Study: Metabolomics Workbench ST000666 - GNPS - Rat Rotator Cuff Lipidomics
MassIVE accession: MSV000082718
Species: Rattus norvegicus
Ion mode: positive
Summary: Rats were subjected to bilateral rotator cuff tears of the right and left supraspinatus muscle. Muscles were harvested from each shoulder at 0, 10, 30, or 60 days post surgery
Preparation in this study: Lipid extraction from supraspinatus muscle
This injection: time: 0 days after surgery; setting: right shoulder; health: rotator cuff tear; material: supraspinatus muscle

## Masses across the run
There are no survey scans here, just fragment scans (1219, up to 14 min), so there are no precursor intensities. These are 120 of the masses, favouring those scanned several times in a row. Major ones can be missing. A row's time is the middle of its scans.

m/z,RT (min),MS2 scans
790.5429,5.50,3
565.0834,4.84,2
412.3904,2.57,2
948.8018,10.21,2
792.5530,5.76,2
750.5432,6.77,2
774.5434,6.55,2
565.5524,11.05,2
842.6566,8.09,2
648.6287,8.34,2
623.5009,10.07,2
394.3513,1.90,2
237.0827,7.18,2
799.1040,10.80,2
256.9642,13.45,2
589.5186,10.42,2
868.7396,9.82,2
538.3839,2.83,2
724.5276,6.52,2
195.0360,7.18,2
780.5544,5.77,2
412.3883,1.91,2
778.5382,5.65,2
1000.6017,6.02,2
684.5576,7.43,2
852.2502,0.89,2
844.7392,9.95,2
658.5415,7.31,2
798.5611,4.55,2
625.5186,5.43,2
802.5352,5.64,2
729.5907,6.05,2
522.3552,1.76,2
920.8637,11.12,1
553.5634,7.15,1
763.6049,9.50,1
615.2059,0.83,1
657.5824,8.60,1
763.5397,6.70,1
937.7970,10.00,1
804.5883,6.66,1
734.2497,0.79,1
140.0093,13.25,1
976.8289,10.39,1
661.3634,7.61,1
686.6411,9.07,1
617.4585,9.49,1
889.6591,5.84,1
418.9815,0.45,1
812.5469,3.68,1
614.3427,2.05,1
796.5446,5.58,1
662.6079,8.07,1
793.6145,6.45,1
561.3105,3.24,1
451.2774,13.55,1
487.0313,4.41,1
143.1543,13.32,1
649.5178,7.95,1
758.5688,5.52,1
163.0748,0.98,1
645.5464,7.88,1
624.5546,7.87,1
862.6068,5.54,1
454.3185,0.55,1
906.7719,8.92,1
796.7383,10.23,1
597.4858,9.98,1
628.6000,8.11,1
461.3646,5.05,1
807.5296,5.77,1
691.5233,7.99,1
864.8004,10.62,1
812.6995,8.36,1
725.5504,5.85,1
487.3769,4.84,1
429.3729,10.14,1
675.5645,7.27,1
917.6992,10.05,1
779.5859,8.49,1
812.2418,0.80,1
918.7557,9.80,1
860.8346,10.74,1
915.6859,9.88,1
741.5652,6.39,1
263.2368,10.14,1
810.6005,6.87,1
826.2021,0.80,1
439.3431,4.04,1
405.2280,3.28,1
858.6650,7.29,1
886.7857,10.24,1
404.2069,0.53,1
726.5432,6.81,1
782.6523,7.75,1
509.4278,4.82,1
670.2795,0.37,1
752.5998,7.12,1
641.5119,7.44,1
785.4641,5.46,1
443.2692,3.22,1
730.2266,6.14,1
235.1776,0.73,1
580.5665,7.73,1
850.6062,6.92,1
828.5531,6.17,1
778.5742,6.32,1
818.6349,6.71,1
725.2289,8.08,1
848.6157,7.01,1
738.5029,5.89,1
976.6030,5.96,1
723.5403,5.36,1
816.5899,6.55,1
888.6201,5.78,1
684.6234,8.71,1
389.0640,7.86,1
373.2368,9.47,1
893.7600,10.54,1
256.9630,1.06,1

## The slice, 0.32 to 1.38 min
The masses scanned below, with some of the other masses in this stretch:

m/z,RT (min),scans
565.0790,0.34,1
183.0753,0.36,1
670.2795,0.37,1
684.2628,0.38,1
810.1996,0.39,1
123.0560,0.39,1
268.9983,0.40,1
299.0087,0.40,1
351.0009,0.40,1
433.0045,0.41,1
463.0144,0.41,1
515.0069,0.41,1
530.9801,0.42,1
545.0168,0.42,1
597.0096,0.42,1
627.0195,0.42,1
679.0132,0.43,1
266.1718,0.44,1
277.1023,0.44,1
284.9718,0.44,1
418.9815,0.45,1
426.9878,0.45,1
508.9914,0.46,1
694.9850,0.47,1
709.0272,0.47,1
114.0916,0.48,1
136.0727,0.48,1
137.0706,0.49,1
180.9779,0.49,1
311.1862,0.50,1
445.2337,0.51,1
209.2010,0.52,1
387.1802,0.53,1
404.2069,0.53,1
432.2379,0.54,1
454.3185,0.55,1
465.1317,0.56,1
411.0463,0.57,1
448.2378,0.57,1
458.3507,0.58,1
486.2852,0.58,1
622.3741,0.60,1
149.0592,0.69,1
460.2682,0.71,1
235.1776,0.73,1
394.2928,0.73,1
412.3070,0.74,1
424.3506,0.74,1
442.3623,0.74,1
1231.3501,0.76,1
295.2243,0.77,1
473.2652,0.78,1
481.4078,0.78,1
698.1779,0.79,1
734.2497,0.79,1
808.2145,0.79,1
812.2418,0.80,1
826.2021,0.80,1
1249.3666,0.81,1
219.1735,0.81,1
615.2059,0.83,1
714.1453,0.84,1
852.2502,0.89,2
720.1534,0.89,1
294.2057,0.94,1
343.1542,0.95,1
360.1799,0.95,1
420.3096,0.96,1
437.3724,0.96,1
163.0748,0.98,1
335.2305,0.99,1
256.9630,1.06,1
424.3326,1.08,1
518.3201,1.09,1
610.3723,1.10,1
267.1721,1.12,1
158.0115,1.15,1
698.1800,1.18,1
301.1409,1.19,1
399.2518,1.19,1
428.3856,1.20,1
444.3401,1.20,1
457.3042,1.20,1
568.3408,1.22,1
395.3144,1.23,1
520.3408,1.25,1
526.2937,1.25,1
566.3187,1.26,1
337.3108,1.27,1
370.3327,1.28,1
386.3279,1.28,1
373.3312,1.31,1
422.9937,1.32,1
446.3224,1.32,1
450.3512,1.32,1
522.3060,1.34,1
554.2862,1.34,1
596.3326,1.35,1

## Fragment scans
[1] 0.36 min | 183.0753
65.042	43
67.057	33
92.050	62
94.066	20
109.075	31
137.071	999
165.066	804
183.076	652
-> C8H11N2O3+; most likely C8H10N2O3 as [M+H]+. No structure assigned.
Assigned peaks:
183.076 precursor
165.066 C8H9N2O2+ (H2O lost)
137.071 C7H9N2O+ (CH2O2 lost)
92.050 C6H6N+ (C2H5NO3 lost)

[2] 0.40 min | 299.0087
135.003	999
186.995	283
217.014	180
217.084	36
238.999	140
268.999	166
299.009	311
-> No confident formula. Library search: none.

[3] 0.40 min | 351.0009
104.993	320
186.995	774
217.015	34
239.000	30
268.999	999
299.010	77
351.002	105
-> Probably not a sample metabolite as such: salt cluster ion, C8H12O8Na5+.

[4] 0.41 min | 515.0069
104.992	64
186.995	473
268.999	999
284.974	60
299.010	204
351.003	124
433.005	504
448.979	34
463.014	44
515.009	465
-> Probably not a sample metabolite as such: salt cluster ion, C12H18O12Na7+.

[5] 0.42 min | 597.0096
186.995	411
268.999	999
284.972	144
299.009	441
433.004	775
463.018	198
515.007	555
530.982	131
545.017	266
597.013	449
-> Probably not a sample metabolite as such: salt cluster ion, C14H21O14Na8+.

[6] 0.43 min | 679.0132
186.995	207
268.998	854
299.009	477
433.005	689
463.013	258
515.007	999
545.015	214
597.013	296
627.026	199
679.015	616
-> Probably not a sample metabolite as such: salt cluster ion, C16H24O16Na9+.

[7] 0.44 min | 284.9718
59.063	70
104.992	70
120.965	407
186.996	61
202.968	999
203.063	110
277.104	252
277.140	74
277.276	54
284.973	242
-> Likely inorganic or metal-containing ion.

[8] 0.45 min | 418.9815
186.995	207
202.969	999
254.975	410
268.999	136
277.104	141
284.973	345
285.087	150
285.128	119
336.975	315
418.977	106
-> Best ion formula, uncertain: C16H8Cl2F3N2O4+.

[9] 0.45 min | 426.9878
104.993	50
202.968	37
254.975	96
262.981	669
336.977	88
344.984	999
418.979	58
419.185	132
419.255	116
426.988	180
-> Likely inorganic or metal-containing ion.

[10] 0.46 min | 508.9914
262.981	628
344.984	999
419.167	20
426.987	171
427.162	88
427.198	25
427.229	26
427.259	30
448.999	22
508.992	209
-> Likely inorganic or metal-containing ion.

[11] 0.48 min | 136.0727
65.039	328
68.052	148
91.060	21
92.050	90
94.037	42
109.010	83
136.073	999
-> Best ion formula, uncertain: C6H11NNaO+. This ion alone may not settle the call.

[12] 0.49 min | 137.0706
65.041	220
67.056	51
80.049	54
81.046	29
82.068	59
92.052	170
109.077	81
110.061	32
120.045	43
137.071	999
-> Best ion formula, uncertain: C7H9N2O+. This spectrum alone may not be enough to confirm it.

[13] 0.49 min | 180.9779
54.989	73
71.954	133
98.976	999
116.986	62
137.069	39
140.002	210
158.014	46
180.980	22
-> Likely inorganic or metal-containing ion.

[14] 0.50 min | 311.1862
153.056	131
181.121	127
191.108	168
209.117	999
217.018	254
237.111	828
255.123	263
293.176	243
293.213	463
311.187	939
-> Best ion formula, uncertain: C17H27O5+. A better scan would help confirm this.
Assigned peaks:
311.187 precursor
255.123 C13H19O5+ (C4H8 lost)
237.111 C13H17O4+ (C4H10O lost)
209.117 C12H17O3+

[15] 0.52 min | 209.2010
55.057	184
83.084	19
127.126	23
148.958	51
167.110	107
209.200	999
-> Best ion formula, uncertain: C13H25N2+. This spectrum alone may not be enough to confirm it.

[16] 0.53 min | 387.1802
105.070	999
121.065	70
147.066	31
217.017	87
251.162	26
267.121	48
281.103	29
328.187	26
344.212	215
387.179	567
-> [M+H]+ of C22H26O6; best candidate, uncertain: Cc1ccc(C2OC3COC(c4ccc(C)cc4)OC3C(C(O)CO)O2)cc1.
Assigned peaks:
387.179 precursor
121.065 C8H9O+
105.070 C8H9+
Structure candidates for C22H26O6 [M+H]+, most likely first:
62% Cc1ccc(C2OC3COC(c4ccc(C)cc4)OC3C(C(O)CO)O2)cc1
3% Cc1ccccc1C1OC2COC(c3ccccc3C)OC2C(C(O)CO)O1
35% not listed

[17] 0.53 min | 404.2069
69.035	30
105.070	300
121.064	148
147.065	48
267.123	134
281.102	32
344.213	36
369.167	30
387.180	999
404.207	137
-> Comes out with scan 16, and together they fit one molecule, C22H26O6, as [M+H]+ there and [M+NH4]+ here. The ion is then C22H30NO6+.
Assigned peaks:
404.207 precursor
387.180 C22H27O6+ (NH3 lost)
267.123 C14H19O5+
147.065 C6H11O4+
121.064 C8H9O+
105.070 C8H9+
Structure candidates for C22H26O6 [M+NH4]+, most likely first:
47% Cc1ccc(C2OC3COC(c4ccc(C)cc4)OC3C(C(O)CO)O2)cc1
6% Cc1cccc(C2OC3COC(c4cccc(C)c4)OC3C(C(O)CO)O2)c1
5% Cc1ccccc1C1OC2COC(c3ccccc3C)OC2C(C(O)CO)O1
4% Cc1ccc(C2OCC(C3OC(c4ccc(C)cc4)OC3C(O)CO)O2)cc1
38% not listed

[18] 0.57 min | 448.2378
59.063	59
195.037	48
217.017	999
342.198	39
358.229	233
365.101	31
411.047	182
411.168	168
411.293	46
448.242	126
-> Ranked ion formulas (unconfirmed): C21H40NO5P2+, score 0.10. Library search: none.

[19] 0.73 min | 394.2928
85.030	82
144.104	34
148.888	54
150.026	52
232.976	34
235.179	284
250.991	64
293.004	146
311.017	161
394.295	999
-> No confident formula. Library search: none.

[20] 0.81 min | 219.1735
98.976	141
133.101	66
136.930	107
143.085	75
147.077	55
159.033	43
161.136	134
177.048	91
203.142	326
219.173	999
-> Ion formula C15H23O+; adduct and structure open. A better scan would help confirm this.

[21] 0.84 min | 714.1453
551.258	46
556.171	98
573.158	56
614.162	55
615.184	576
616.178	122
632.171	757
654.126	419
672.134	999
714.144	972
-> Best ion formula, uncertain: C33H25F5N5O6S+.
Assigned peaks:
714.144 precursor
672.134 C31H23F5N5O5S+ (C2H2O lost)
654.126 C31H21F5N5O4S+ (C2H4O2 lost)
632.171 C33H23F5N5O3+ (H2O3S lost)
Structure candidates for C33H24F5N5O6S [M+H]+, most likely first:
34% CC(=O)N1N=C1C(F)(F)c1cc(-c2ccc(-c3cc(F)c(CO)c(S(C)=O)c3)cc2-c2oc(C)nc2-c2ccc3c(c2)OC(F)(F)O3)n(C)n1
66% not listed

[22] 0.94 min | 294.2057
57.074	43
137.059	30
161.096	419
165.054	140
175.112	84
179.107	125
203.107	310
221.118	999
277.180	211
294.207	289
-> Ion formula C17H28NO3+; adduct and structure open.
Assigned peaks:
294.207 precursor
277.180 C17H25O3+ (NH3 lost)
221.118 C13H17O3+ (C4H11N lost)
179.107 C11H15O2+
175.112 C12H15O+
165.054 C9H9O3+
161.096 C11H13O+

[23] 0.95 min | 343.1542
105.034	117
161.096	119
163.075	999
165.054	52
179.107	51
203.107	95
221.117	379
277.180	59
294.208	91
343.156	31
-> Ion formula C20H23O5+; adduct and structure open.
Assigned peaks:
343.156 precursor
221.117 C13H17O3+
203.107 C13H15O2+
179.107 C11H15O2+
165.054 C9H9O3+
163.075 C10H11O2+
161.096 C11H13O+
105.034 C7H5O+

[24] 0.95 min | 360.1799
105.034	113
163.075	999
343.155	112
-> [M+NH4]+ of C20H22O5; a weak lead is Di(propylene glycol) dibenzoate, CC(COCC(C)OC(=O)c1ccccc1)OC(=O)c1ccccc1 or something close to it.
Assigned peaks:
343.155 C20H23O5+ (NH3 lost)
163.075 C10H11O2+
105.034 C7H5O+
Structure candidates for C20H22O5 [M+NH4]+, most likely first:
29% Di(propylene glycol) dibenzoate, CC(COCC(C)OC(=O)c1ccccc1)OC(=O)c1ccccc1
10% 2-(2-benzoyloxypropoxy)propyl benzoate, CC(COC(=O)c1ccccc1)OCC(C)OC(=O)c1ccccc1
8% 2-(1-benzoyloxypropan-2-yloxy)propyl benzoate, CC(COC(=O)c1ccccc1)OC(C)COC(=O)c1ccccc1
7% 3-(3-benzoyloxypropoxy)propyl benzoate, O=C(OCCCOCCCOC(=O)c1ccccc1)c1ccccc1
46% not listed

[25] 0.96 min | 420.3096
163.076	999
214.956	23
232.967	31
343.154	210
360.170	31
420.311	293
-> Ranked ion formulas (unconfirmed): C25H42NO4+, score 0.13. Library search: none.

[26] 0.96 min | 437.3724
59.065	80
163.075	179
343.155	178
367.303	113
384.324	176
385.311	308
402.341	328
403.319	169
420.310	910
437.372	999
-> Best ion formula, uncertain: C26H49N2O3+. A better scan would help confirm this.

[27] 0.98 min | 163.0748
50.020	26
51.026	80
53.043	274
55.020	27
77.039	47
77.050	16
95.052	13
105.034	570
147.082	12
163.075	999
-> Best ion formula, uncertain: C10H11O2+. Possibly formed in the source.
Assigned peaks:
163.075 precursor
105.034 C7H5O+ (C3H6O lost)
77.039 C6H5+ (C4H6O2 lost)

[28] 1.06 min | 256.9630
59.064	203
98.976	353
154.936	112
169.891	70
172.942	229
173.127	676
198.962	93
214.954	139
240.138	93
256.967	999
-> Likely inorganic or metal-containing ion.

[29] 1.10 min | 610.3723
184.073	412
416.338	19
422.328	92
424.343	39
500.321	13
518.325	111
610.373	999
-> Probably PC 21:1;O2, C29H56NO10P, as [M+H]+.
Assigned peaks:
610.373 precursor
518.325 C26H49NO7P+ (C3H8O3 lost)
424.343 C25H46NO4+
422.328 C25H44NO4+
416.338 C23H46NO5+
184.073 C5H15NO4P+

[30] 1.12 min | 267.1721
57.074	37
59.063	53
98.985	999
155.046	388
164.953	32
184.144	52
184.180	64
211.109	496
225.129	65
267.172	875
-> Best ion formula, uncertain: C12H28O4P+. A better scan would help confirm this.
Assigned peaks:
267.172 precursor
211.109 C8H20O4P+ (C4H8 lost)
155.046 C4H12O4P+
98.985 H4O4P+
Structure candidates for C12H27O4P [M+H]+, most likely first:
21% Tributyl phosphate, CCCCOP(=O)(OCCCC)OCCCC
79% not listed

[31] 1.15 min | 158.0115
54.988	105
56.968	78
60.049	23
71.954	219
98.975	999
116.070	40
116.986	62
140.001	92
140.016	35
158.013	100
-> Likely inorganic or metal-containing ion.

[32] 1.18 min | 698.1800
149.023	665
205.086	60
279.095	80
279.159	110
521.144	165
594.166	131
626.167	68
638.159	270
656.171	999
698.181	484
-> Losses from the precursor: C2H2O to 656.171, C2H4O2 to 638.159. No confident formula. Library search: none.

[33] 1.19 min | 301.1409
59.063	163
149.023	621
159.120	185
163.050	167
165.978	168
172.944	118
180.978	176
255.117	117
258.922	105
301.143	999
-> Best ion formula, uncertain: C16H22NaO4+.

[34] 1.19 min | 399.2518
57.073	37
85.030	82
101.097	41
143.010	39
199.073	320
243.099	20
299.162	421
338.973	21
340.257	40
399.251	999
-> [M+H]+ of Tri(butoxyethyl)phosphate (C18H39O7P); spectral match. CCCCOCCOP(=O)(OCCOCCCC)OCCOCCCC.
Assigned peaks:
399.251 precursor
299.162 C12H28O6P+
243.099 C8H20O6P+
199.073 C6H16O5P+
143.010 C2H8O5P+
101.097 C6H13O+

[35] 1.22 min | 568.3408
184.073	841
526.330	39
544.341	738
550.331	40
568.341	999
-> Tentatively the lipid LPC 22:6 (C30H50NO7P, [M+H]+).
Assigned peaks:
568.341 precursor
550.331 C30H49NO6P+ (H2O lost)
526.330 C28H49NO6P+ (C2H2O lost)
184.073 C5H15NO4P+

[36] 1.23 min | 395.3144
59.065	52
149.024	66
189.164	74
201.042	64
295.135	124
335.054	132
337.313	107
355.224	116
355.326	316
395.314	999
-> Best ion formula, uncertain: C22H44NaO4+. This ion alone may not settle the call.

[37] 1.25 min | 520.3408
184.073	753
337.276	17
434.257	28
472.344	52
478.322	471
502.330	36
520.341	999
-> C26H51NO7P+; most likely C26H50NO7P as [M+H]+. No structure assigned.
Assigned peaks:
520.341 precursor
502.330 C26H49NO6P+ (H2O lost)
184.073 C5H15NO4P+

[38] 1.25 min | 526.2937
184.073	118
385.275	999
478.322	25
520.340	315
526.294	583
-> Ion formula C27H45NO7P+; adduct and structure open. Likely class: Glycerophospholipids.
Assigned peaks:
526.294 precursor
385.275 C25H37O3+
184.073 C5H15NO4P+

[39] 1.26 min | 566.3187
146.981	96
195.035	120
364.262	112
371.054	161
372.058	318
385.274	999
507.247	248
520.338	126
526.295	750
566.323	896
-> C28H50NNaO7P+; most likely C28H50NO7P as [M+Na]+. No structure assigned. A better scan would help confirm this.
Assigned peaks:
566.323 precursor
507.247 C25H41NaO7P+ (C3H9N lost)
385.274 C25H37O3+

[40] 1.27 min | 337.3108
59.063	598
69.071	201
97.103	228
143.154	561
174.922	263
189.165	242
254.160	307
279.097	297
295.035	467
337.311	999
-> No confident formula. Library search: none.

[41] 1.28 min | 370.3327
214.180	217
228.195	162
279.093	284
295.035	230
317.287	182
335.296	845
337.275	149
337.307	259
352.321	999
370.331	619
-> Ion formula C22H44NO3+; adduct and structure open.
Assigned peaks:
370.331 precursor
352.321 C22H42NO2+ (H2O lost)
335.296 C22H39O2+ (H2O + NH3 lost)
228.195 C13H26NO2+
214.180 C12H24NO2+

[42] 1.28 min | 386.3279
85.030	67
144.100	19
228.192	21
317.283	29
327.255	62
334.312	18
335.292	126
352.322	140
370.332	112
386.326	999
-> Best ion formula, uncertain: C22H44NO4+.

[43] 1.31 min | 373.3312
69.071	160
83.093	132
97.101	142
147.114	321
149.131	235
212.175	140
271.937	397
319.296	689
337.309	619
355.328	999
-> Best ion formula, uncertain: C22H45O4+.

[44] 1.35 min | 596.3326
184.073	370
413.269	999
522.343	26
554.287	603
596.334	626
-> Losses from the precursor: C3H6 to 554.287. Ranked ion formulas (unconfirmed): C33H46N3O7+, score 0.09. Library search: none.

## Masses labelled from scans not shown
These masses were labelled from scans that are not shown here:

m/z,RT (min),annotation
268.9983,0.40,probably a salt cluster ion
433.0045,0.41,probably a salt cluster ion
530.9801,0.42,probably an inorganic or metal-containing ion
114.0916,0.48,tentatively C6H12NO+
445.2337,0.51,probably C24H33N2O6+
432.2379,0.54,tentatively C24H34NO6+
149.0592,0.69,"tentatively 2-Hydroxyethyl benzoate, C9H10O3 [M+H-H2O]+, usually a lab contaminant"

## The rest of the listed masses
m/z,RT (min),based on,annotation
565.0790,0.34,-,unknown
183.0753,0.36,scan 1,probably C8H10N2O3 [M+H]+
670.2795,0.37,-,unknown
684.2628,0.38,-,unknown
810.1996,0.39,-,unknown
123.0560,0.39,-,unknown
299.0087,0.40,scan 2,unknown
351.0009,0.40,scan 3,probably a salt cluster ion
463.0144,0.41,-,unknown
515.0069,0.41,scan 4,probably a salt cluster ion
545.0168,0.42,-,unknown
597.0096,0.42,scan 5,probably a salt cluster ion
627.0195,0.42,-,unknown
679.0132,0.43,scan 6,probably a salt cluster ion
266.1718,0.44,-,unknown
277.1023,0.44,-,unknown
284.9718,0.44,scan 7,probably an inorganic or metal-containing ion
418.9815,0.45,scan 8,tentatively C16H8Cl2F3N2O4+
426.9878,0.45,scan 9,probably an inorganic or metal-containing ion
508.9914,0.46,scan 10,probably an inorganic or metal-containing ion
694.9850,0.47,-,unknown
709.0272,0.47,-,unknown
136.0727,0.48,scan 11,tentatively C6H11NNaO+
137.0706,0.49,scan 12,tentatively C7H9N2O+
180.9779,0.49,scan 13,probably an inorganic or metal-containing ion
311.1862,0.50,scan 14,tentatively C17H27O5+
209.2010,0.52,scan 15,tentatively C13H25N2+
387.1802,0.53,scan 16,"tentatively Cc1ccc(C2OC3COC(c4ccc(C)cc4)OC3C(C(O)CO)O2)cc1, C22H26O6 [M+H]+"
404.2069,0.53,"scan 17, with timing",probably [M+NH4]+ of the molecule that gives 387.1802 (C22H26O6)
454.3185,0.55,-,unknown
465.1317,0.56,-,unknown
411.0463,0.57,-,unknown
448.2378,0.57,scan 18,unknown
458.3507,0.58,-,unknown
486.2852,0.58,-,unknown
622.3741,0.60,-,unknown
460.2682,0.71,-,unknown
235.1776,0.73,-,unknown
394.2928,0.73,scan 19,unknown
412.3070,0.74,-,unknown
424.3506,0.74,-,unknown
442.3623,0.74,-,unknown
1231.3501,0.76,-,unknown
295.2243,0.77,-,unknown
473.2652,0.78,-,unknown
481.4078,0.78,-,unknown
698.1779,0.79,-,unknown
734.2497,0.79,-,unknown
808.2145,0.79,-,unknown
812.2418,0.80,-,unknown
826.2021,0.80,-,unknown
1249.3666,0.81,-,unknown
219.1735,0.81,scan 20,probably C15H23O+
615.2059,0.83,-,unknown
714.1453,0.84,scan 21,tentatively C33H25F5N5O6S+
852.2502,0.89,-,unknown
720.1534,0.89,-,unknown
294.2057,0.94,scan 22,C17H28NO3+
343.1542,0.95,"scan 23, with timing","probably [M+H]+ of the molecule that gives 360.1799 (tentatively Di(propylene glycol) dibenzoate or an isomer), usually a lab contaminant"
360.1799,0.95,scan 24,"tentatively Di(propylene glycol) dibenzoate or an isomer, C20H22O5 [M+NH4]+, usually a lab contaminant"
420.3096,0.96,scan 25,unknown
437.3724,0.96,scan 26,tentatively C26H49N2O3+
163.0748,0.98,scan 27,tentatively C10H11O2+
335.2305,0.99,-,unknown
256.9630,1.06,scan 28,probably an inorganic or metal-containing ion
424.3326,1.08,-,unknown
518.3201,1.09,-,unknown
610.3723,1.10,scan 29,"likely PC 21:1;O2, C29H56NO10P [M+H]+"
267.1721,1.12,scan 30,tentatively C12H28O4P+
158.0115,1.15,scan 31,probably an inorganic or metal-containing ion
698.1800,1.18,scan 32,unknown
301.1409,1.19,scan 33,tentatively C16H22NaO4+
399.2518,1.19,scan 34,"putatively Tri(butoxyethyl)phosphate, C18H39O7P [M+H]+, usually a lab contaminant"
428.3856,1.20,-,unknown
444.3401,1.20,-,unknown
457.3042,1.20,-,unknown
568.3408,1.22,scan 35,"tentatively LPC 22:6, C30H50NO7P [M+H]+"
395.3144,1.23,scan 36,tentatively C22H44NaO4+
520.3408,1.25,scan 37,probably C26H50NO7P [M+H]+
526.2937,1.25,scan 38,C27H45NO7P+
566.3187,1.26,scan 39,probably C28H50NO7P [M+Na]+
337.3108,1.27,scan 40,unknown
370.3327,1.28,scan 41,C22H44NO3+
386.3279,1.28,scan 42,tentatively C22H44NO4+
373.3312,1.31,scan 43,tentatively C22H45O4+
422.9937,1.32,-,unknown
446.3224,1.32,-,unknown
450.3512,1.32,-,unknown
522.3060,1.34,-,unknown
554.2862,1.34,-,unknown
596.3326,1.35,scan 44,unknown

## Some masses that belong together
- At 0.53 min, 2 masses probably come from one molecule, tentatively Cc1ccc(C2OC3COC(c4ccc(C)cc4)OC3C(C(O)CO)O2)cc1 (C22H26O6): 387.1802 [M+H]+ and 404.2069 [M+NH4]+.
- At 0.95 min, 2 masses probably come from one molecule, tentatively Di(propylene glycol) dibenzoate or an isomer (C20H22O5), usually a lab contaminant: 360.1799 [M+NH4]+ and 343.1542 [M+H]+.